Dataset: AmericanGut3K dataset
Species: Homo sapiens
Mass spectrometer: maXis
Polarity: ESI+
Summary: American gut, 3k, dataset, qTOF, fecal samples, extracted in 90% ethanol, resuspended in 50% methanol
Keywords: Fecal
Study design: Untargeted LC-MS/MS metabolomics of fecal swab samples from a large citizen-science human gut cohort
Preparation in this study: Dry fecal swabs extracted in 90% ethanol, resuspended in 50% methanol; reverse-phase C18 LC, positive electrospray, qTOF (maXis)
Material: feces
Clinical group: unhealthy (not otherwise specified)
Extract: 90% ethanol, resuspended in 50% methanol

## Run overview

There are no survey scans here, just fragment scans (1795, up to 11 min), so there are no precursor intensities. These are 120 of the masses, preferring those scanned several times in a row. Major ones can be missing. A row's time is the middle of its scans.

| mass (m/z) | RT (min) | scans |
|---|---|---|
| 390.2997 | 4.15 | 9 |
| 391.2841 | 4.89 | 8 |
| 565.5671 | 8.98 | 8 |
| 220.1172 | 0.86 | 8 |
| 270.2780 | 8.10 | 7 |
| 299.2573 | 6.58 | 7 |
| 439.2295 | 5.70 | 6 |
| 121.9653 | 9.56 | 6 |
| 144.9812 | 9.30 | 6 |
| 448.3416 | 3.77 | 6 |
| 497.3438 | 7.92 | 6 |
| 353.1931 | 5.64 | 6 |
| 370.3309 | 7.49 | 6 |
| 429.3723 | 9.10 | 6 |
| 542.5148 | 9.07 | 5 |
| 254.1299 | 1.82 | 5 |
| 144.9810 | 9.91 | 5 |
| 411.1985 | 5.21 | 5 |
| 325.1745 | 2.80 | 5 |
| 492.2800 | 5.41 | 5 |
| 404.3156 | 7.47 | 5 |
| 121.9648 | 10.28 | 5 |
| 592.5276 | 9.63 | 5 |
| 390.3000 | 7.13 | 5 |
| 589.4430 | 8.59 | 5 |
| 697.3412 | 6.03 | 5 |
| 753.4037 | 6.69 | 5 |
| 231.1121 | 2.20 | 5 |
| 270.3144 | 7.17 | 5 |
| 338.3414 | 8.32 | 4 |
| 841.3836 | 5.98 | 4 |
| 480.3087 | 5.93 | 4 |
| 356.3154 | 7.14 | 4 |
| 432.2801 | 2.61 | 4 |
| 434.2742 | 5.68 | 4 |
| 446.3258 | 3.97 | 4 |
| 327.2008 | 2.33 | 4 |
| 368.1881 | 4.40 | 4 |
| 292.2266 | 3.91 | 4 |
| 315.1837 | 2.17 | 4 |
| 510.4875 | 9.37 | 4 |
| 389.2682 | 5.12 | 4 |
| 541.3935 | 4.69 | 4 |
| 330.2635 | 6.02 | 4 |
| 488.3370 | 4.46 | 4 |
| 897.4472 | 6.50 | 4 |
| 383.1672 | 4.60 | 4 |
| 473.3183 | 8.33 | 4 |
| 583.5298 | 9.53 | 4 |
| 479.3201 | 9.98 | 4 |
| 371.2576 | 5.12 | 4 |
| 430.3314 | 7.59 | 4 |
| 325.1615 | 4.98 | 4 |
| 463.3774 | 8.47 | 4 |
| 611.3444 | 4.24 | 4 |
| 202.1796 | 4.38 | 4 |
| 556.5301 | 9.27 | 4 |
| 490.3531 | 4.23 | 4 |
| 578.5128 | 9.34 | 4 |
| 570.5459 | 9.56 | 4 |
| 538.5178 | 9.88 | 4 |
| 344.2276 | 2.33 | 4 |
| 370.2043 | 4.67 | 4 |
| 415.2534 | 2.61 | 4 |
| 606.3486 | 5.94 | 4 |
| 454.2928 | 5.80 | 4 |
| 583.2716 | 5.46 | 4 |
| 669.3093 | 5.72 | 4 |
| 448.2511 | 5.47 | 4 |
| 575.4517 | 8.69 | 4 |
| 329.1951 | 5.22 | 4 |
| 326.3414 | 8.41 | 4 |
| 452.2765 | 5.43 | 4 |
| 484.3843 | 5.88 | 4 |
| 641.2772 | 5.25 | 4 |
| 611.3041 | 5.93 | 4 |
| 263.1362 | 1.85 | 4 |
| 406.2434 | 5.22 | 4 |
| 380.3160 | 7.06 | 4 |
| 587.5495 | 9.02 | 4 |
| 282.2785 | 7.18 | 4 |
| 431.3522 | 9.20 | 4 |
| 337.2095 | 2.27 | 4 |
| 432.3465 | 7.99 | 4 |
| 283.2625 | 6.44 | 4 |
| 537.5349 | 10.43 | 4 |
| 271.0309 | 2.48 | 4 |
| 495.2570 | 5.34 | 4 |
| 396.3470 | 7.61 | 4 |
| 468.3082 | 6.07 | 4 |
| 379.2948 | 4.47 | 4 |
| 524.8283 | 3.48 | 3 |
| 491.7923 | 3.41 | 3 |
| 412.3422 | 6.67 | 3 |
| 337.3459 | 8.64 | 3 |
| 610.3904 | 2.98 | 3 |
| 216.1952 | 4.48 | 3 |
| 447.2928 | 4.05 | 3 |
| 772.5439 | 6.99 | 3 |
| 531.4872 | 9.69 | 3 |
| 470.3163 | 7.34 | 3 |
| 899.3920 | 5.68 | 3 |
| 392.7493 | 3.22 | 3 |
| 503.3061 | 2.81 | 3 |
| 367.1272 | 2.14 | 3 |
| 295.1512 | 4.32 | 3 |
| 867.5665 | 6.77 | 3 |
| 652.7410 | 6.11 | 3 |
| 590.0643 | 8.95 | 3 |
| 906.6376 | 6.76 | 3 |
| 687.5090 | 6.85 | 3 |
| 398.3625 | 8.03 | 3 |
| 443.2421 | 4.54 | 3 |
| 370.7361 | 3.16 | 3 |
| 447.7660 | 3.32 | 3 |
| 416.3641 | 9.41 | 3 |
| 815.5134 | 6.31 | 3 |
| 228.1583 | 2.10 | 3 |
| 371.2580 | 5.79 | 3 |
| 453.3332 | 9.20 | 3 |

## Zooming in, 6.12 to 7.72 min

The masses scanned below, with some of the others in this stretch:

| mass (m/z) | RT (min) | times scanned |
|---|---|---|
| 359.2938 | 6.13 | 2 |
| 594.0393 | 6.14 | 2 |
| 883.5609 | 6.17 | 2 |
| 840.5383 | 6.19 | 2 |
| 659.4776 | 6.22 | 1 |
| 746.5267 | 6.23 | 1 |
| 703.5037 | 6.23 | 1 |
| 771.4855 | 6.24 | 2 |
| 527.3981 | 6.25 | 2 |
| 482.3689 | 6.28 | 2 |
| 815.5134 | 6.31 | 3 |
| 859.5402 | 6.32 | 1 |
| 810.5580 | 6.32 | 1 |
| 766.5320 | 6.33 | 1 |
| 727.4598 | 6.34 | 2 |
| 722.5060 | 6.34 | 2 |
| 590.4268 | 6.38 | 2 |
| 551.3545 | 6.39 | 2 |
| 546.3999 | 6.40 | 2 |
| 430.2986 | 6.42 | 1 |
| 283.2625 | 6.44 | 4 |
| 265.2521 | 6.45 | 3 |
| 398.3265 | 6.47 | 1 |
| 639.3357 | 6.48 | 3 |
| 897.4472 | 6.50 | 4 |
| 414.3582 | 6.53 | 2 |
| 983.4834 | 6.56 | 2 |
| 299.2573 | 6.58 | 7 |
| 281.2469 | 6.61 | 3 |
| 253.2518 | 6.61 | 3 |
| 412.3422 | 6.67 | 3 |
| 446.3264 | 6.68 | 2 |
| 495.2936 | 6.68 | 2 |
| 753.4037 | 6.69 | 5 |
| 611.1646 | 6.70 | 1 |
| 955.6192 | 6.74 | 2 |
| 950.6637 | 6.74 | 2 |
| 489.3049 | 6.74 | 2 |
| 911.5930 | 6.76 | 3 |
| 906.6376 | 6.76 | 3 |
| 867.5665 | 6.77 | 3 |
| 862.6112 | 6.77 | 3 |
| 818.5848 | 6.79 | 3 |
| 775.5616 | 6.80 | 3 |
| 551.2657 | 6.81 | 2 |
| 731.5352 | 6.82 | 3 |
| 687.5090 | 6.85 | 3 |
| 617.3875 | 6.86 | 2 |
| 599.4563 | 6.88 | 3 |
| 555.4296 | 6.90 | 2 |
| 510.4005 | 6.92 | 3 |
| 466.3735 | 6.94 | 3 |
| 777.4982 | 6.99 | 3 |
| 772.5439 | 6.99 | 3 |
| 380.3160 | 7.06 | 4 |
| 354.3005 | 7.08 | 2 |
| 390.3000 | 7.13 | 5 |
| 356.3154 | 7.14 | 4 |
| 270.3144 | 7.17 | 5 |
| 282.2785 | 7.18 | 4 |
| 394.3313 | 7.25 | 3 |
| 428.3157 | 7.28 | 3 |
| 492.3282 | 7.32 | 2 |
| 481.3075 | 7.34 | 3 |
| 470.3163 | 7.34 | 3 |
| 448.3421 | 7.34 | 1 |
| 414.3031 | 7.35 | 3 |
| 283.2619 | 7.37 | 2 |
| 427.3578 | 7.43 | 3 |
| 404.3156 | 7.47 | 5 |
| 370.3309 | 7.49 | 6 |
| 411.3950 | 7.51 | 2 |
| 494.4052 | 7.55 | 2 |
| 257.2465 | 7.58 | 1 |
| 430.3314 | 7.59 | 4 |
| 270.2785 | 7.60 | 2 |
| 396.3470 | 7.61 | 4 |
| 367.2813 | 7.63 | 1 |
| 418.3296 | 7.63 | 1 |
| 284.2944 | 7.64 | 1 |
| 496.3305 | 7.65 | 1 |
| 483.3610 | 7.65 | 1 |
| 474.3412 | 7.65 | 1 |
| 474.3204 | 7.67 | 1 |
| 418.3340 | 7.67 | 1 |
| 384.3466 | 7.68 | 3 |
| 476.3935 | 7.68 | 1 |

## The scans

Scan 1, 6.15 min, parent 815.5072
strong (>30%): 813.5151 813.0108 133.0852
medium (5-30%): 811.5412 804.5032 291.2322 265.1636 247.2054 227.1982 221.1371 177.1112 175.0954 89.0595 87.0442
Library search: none. Formula: undetermined. Small ions: 89.0595 C4H9O2+, 87.0442 C4H7O2+. Often a marker: 89.0595 (polyethylene glycol unit); isomers are possible.

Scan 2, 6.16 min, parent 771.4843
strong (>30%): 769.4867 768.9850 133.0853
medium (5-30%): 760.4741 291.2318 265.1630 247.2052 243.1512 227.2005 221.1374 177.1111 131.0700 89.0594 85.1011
Best ion formula, uncertain: C39H72NaO13+. A better scan would help confirm this.

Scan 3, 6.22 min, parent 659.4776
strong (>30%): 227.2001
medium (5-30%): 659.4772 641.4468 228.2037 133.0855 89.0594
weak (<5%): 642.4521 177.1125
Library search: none. Formula: undetermined. Small ions: 133.0855 C6H13O3+, 89.0594 C4H9O2+.

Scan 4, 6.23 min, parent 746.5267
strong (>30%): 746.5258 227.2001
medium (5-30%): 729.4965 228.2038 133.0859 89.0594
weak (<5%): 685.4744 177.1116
[M+NH4]+ of C36H72O14; probably CCCCCCCCCCCC(=O)OCCOCCOCCOCCOCCOCCOCCOCCOCCOCCOCCOCCO or a near isomer. Likely class: Fatty Acyls.
Peaks:
- 89.0594 C4H9O2+
- 133.0859 C6H13O3+
- 177.1116 C8H17O4+
- 227.2001 C14H27O2+
- 729.4965 C36H73O14+ loss of NH3
- 746.5258 precursor

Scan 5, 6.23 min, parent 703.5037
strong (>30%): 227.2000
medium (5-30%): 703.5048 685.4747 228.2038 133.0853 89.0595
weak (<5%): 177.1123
Best ion formula, uncertain: C34H72NO13+. What was isolated is the M+1 isotope of that ion.

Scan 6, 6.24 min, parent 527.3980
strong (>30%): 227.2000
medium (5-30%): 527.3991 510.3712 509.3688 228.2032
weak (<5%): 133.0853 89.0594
Best ion formula, uncertain: C26H56NO9+. What was isolated is the M+1 isotope of that ion.

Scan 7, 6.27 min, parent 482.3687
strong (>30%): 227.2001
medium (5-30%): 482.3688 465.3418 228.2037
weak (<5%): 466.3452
[M+NH4]+ of C24H48O8; probably CCCCCCCCCCCC(=O)OCCOCCOCCOCCOCCOCCO or a near isomer. Likely class: Fatty Acyls.
Peaks:
- 227.2001 C14H27O2+
- 465.3418 C24H49O8+ loss of NH3
- 482.3688 precursor

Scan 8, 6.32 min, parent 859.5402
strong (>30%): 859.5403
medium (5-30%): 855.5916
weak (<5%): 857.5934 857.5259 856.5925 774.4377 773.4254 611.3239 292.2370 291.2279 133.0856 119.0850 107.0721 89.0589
Best ion formula, uncertain: C43H80NaO15+. Another ion of the same compound would help confirm this.

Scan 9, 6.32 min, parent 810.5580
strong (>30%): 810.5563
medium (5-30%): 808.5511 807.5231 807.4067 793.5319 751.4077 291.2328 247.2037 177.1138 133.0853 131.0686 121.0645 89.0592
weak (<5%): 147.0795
Best ion formula, uncertain: C41H80NO14+. A better scan would help confirm this.

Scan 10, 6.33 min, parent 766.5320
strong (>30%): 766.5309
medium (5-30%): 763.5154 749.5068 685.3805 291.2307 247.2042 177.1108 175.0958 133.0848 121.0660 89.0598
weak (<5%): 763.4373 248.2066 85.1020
Best ion formula, uncertain: C39H76NO13+.
Possible structures for C39H72O13 [M+NH4]+ (probability):
- 0.48 CCCCCCCCCc1ccc(OCCOCCOCCOCCOCCOCCOCCOCCOCCOCCOCCOCCO)cc1
- 0.52 other
Peaks:
- 89.0598 C4H9O2+
- 133.0848 C6H13O3+
- 175.0958 C8H15O4+
- 177.1108 C8H17O4+
- 247.2042 C17H27O+
- 291.2307 C19H31O2+
- 766.5309 precursor

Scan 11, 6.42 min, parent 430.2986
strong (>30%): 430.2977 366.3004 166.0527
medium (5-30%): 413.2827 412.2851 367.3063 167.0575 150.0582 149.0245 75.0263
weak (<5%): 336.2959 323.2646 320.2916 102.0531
C23H44NO4S+; most likely C23H43NO4S as [M+H]+. No structure assigned. Likely class: Carboxylic acids and derivatives.
Peaks:
- 75.0263 C3H7S+
- 150.0582 C5H12NO2S+
- 166.0527 C5H12NO3S+
- 366.3004 C22H40NO3+ loss of CH4OS
- 412.2851 C23H42NO3S+ loss of H2O
- 430.2977 precursor

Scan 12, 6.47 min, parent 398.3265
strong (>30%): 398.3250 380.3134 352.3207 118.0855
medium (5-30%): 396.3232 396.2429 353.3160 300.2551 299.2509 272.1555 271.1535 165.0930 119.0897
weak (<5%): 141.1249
Composition C23H44NO4+; not identified further. Likely class: Carboxylic acids and derivatives.
Peaks:
- 118.0855 C5H12NO2+
- 352.3207 C22H42NO2+ loss of CH2O2
- 380.3134 C23H42NO3+ loss of H2O
- 398.3250 precursor

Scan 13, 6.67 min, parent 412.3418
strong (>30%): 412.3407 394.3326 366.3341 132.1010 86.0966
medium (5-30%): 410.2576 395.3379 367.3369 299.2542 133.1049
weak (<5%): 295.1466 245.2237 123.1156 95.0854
Composition C24H46NO4+; not identified further. Likely class: Carboxylic acids and derivatives.
Peaks:
- 86.0966 C5H12N+
- 95.0854 C7H11+
- 123.1156 C9H15+
- 132.1010 C6H14NO2+
- 366.3341 C23H44NO2+ loss of CH2O2
- 412.3407 precursor

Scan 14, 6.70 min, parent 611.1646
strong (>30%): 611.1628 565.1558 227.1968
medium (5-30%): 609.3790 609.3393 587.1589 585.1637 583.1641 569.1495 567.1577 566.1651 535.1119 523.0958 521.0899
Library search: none. Formula: undetermined.

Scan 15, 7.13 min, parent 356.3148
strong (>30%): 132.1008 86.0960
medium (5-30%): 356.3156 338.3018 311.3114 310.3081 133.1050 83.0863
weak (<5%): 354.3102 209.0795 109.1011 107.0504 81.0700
Level 3: C21H41NO3 | [M+H]+ | CCCCCCCCCCCCCCC(=O)NC(CC(C)C)C(=O)O or isomer Branching and double-bond position are not determined by this spectrum.
Peaks:
- 81.0700 C6H9+
- 83.0863 C6H11+
- 86.0960 C5H12N+
- 109.1011 C8H13+
- 132.1008 C6H14NO2+
- 310.3081 C20H40NO+ loss of CH2O2
- 356.3156 precursor

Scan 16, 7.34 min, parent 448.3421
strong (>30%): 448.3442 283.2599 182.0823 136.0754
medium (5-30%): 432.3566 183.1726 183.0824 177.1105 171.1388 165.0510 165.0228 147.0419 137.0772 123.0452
Composition C27H46NO4+; not identified further.

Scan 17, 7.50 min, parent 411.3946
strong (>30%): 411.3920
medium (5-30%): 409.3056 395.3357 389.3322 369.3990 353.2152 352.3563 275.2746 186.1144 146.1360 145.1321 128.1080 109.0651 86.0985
Best ion formula, uncertain: C25H51N2O2+. A better scan would help confirm this.

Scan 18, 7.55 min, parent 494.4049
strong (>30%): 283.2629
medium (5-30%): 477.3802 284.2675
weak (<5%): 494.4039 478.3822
Best ion formula, uncertain: C26H56NO7+. Another ion of the same compound would help confirm this. Some main peaks are unassigned, so the spectrum may be mixed.

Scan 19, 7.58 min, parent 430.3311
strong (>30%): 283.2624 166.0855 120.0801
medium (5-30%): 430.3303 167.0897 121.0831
A weak lead: FA 18:1 amide of phenylalanine, C27H43NO3, [M+H]+.
Peaks:
- 120.0801 C8H10N+
- 166.0855 C9H12NO2+
- 283.2624 C18H35O2+ loss of C9H9NO
- 430.3303 precursor

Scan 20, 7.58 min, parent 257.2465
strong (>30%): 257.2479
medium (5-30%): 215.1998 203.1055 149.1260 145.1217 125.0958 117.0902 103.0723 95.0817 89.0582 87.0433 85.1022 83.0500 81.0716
Best ion formula, uncertain: C16H33O2+.

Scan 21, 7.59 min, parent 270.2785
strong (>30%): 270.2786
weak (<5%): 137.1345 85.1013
Best ion formula, uncertain: C17H36NO+. A better scan would help confirm this.
Peaks:
- 85.1013 C6H13+ loss of C11H23NO
- 270.2786 precursor

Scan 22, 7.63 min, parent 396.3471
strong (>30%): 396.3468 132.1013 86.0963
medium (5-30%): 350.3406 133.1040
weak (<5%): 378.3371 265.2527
FA 18:1 amide of leucine, C24H45NO3, [M+H]+ (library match). (N-acyl amide).
Peaks:
- 86.0963 C5H12N+
- 132.1013 C6H14NO2+
- 265.2527 C18H33O+ loss of C6H13NO2
- 350.3406 C23H44NO+ loss of CH2O2
- 396.3468 precursor

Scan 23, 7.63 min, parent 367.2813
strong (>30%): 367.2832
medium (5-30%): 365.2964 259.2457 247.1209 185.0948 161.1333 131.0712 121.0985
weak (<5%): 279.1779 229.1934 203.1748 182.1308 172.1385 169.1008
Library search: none. Formula: undetermined.

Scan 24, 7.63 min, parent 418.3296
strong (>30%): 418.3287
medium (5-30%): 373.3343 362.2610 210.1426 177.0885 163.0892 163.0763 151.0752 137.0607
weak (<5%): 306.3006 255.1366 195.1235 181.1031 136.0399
Comes out with scan 22, and together they fit one molecule, C24H45NO3, as [M+H]+ there and [M+Na]+ here. Going by this scan only: Best ion formula, uncertain: C26H44NO3+. A better scan would help confirm this.

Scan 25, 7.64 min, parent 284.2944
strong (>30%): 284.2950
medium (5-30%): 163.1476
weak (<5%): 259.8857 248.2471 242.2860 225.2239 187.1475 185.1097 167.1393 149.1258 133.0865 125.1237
Best ion formula, uncertain: C18H38NO+.

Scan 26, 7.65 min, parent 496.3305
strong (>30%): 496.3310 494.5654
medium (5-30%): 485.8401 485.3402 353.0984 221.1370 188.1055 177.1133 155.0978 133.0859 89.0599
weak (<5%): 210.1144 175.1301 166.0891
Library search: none. Formula: undetermined. Small ions: 133.0859 C6H13O3+, 89.0599 C4H9O2+. Often a marker: 133.0859 (polyethylene glycol unit), 89.0599 (polyethylene glycol unit); isomers are possible.

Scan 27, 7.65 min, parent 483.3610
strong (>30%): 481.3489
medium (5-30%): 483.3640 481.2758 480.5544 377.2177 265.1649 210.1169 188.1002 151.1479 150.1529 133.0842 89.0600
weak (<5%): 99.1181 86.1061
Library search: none. Formula: undetermined. Small ions: 151.1479 C11H19+, 89.0600 C4H9O2+.

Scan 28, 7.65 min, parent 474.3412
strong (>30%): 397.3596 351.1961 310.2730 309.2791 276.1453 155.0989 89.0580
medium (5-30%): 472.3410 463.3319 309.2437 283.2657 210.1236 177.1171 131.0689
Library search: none. Formula: undetermined.

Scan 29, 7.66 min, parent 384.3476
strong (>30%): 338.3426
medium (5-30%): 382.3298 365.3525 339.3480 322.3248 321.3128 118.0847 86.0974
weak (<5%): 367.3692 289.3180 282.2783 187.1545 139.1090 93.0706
Composition C23H46NO3+; not identified further.

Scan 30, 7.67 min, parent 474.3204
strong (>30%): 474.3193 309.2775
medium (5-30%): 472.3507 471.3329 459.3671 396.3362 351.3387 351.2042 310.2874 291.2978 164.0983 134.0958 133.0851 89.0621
Best ion formula, uncertain: C29H46O3P+. What was isolated is the M+1 isotope of that ion.

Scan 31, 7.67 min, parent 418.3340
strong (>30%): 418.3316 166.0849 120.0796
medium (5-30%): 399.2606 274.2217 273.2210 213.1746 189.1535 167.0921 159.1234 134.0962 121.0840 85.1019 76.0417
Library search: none. Formula: undetermined. Small ions: 159.1234 C6H15N4O+, 134.0962 C9H12N+, 120.0796 C8H10N+. Often a marker: 120.0796 (phenylalanine immonium); isomers are possible.

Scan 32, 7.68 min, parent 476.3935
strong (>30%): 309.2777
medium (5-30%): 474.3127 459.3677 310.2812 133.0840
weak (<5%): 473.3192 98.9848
Best ion formula, uncertain: C26H54NO6+. A better scan would help confirm this. Some main peaks are unassigned, so the spectrum may be mixed.

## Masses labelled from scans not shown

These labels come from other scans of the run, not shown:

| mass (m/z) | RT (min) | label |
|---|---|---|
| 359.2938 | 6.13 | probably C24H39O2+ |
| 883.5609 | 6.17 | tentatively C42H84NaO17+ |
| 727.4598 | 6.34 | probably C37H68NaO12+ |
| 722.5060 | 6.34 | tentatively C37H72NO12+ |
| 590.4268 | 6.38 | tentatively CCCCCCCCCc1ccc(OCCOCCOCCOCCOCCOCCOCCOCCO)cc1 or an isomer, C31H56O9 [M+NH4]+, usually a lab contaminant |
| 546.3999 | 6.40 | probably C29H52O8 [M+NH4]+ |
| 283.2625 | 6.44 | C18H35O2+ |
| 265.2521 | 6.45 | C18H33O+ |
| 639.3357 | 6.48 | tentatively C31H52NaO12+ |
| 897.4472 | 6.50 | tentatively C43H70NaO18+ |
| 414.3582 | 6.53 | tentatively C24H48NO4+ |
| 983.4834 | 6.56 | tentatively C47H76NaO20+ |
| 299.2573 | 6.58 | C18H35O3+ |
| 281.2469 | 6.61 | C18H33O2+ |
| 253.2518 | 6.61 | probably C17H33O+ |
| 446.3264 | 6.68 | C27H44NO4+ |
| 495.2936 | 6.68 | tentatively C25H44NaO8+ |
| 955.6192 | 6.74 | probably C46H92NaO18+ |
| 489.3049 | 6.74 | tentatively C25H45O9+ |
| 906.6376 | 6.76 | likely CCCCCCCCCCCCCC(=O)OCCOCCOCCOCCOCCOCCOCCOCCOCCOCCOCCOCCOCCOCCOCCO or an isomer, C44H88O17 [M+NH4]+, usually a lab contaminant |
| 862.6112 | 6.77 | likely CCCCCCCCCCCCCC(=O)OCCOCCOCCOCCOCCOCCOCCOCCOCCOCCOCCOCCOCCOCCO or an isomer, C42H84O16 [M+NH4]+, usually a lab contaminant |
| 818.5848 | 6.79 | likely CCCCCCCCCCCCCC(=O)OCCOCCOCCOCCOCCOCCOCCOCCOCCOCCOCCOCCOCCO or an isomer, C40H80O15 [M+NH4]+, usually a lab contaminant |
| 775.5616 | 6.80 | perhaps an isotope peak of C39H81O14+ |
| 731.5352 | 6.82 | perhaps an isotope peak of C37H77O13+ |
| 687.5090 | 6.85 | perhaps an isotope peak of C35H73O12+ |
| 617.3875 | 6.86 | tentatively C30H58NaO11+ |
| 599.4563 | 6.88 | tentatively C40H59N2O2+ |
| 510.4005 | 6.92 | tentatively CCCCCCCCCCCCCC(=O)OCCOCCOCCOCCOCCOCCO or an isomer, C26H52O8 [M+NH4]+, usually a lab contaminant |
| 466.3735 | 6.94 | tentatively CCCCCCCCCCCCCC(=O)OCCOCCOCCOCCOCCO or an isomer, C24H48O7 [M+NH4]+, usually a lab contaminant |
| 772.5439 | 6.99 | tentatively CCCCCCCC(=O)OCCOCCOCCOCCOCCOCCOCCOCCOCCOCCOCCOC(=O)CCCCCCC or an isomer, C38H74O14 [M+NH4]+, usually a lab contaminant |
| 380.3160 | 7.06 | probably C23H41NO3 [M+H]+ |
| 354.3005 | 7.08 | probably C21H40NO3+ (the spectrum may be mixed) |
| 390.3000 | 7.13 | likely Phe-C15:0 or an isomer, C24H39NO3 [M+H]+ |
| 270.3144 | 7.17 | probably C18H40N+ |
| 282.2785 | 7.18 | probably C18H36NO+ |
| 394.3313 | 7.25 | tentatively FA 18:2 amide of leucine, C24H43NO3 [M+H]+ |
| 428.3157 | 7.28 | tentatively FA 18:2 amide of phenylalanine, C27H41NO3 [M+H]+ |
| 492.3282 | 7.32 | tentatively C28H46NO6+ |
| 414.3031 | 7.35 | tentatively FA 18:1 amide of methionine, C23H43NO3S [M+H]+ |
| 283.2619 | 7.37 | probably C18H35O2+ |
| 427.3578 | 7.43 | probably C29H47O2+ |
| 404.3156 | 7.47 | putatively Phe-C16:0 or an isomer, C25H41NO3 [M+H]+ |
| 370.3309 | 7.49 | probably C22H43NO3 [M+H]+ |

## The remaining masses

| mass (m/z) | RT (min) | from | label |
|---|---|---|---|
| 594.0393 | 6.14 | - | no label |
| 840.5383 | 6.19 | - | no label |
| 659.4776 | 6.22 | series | likely an ethoxylated polymer, one of a series with steps of C2H4O |
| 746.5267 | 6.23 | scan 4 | likely CCCCCCCCCCCC(=O)OCCOCCOCCOCCOCCOCCOCCOCCOCCOCCOCCOCCO or an isomer, C36H72O14 [M+NH4]+, usually a lab contaminant |
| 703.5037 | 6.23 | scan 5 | perhaps an isotope peak of C34H72NO13+, in a PEG-type series, so probably a contaminant |
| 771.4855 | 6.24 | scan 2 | tentatively C39H72NaO13+ |
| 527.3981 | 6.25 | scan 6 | perhaps an isotope peak of C26H56NO9+, in a PEG-type series, so probably a contaminant |
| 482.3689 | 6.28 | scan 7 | likely CCCCCCCCCCCC(=O)OCCOCCOCCOCCOCCOCCO or an isomer, C24H48O8 [M+NH4]+, usually a lab contaminant |
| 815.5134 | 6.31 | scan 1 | no label |
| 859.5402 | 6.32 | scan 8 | tentatively C43H80NaO15+ |
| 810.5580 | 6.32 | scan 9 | tentatively C41H80NO14+ |
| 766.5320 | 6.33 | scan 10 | tentatively C39H76NO13+ |
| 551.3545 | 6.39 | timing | probably [M+Na]+ of the molecule that gives 546.3999 (C29H52O8) |
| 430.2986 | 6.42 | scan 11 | probably C23H43NO4S [M+H]+ |
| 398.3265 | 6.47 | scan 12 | C23H44NO4+ |
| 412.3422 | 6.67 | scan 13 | C24H46NO4+ |
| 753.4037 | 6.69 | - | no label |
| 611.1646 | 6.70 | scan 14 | no label |
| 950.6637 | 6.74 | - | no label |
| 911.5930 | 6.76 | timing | probably [M+Na]+ of the molecule that gives 906.6376 (C44H88O17), usually a lab contaminant |
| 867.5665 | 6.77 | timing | probably [M+Na]+ of the molecule that gives 862.6112 (C42H84O16), usually a lab contaminant |
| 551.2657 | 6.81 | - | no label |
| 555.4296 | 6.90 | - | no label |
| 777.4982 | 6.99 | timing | probably [M+Na]+ of the molecule that gives 772.5439 (C38H74O14), usually a lab contaminant |
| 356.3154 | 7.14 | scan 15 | tentatively CCCCCCCCCCCCCCC(=O)NC(CC(C)C)C(=O)O or an isomer, C21H41NO3 [M+H]+ |
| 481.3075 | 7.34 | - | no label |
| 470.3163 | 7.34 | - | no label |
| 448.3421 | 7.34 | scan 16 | probably C27H46NO4+ |
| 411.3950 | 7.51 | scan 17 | tentatively C25H51N2O2+ |
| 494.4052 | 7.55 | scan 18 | tentatively C26H56NO7+ (the spectrum may be mixed) |
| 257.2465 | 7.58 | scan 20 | tentatively C16H33O2+ |
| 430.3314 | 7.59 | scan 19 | tentatively FA 18:1 amide of phenylalanine, C27H43NO3 [M+H]+ |
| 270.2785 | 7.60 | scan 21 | tentatively C17H36NO+ |
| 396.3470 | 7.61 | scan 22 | putatively FA 18:1 amide of leucine, C24H45NO3 [M+H]+ |
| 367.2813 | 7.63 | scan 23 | no label |
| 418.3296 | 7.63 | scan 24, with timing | tentatively C26H44NO3+, though it may just be [M+Na]+ of the molecule that gives 396.3470 (putatively FA 18:1 amide of leucine) |
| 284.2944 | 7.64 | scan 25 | tentatively C18H38NO+ |
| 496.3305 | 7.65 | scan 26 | no label |
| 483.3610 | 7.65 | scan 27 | no label |
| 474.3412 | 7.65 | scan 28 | no label |
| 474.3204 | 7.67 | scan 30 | perhaps an isotope peak of C29H46O3P+ |
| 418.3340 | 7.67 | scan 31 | no label |
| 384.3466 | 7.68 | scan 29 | probably C23H46NO3+ |
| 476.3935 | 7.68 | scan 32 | tentatively C26H54NO6+ (the spectrum may be mixed) |

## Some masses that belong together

- At 6.40 min, 2 masses probably come from one molecule, C29H52O8: 546.3999 [M+NH4]+ and 551.3545 [M+Na]+.
- At 6.76 min, 2 masses probably come from one molecule, likely CCCCCCCCCCCCCC(=O)OCCOCCOCCOCCOCCOCCOCCOCCOCCOCCOCCOCCOCCOCCOCCO or an isomer (C44H88O17), usually a lab contaminant: 906.6376 [M+NH4]+ and 911.5930 [M+Na]+.
- At 6.77 min, 2 masses probably come from one molecule, likely CCCCCCCCCCCCCC(=O)OCCOCCOCCOCCOCCOCCOCCOCCOCCOCCOCCOCCOCCOCCO or an isomer (C42H84O16), usually a lab contaminant: 862.6112 [M+NH4]+ and 867.5665 [M+Na]+.
- At 6.99 min, 2 masses probably come from one molecule, tentatively CCCCCCCC(=O)OCCOCCOCCOCCOCCOCCOCCOCCOCCOCCOCCOC(=O)CCCCCCC or an isomer (C38H74O14), usually a lab contaminant: 772.5439 [M+NH4]+ and 777.4982 [M+Na]+.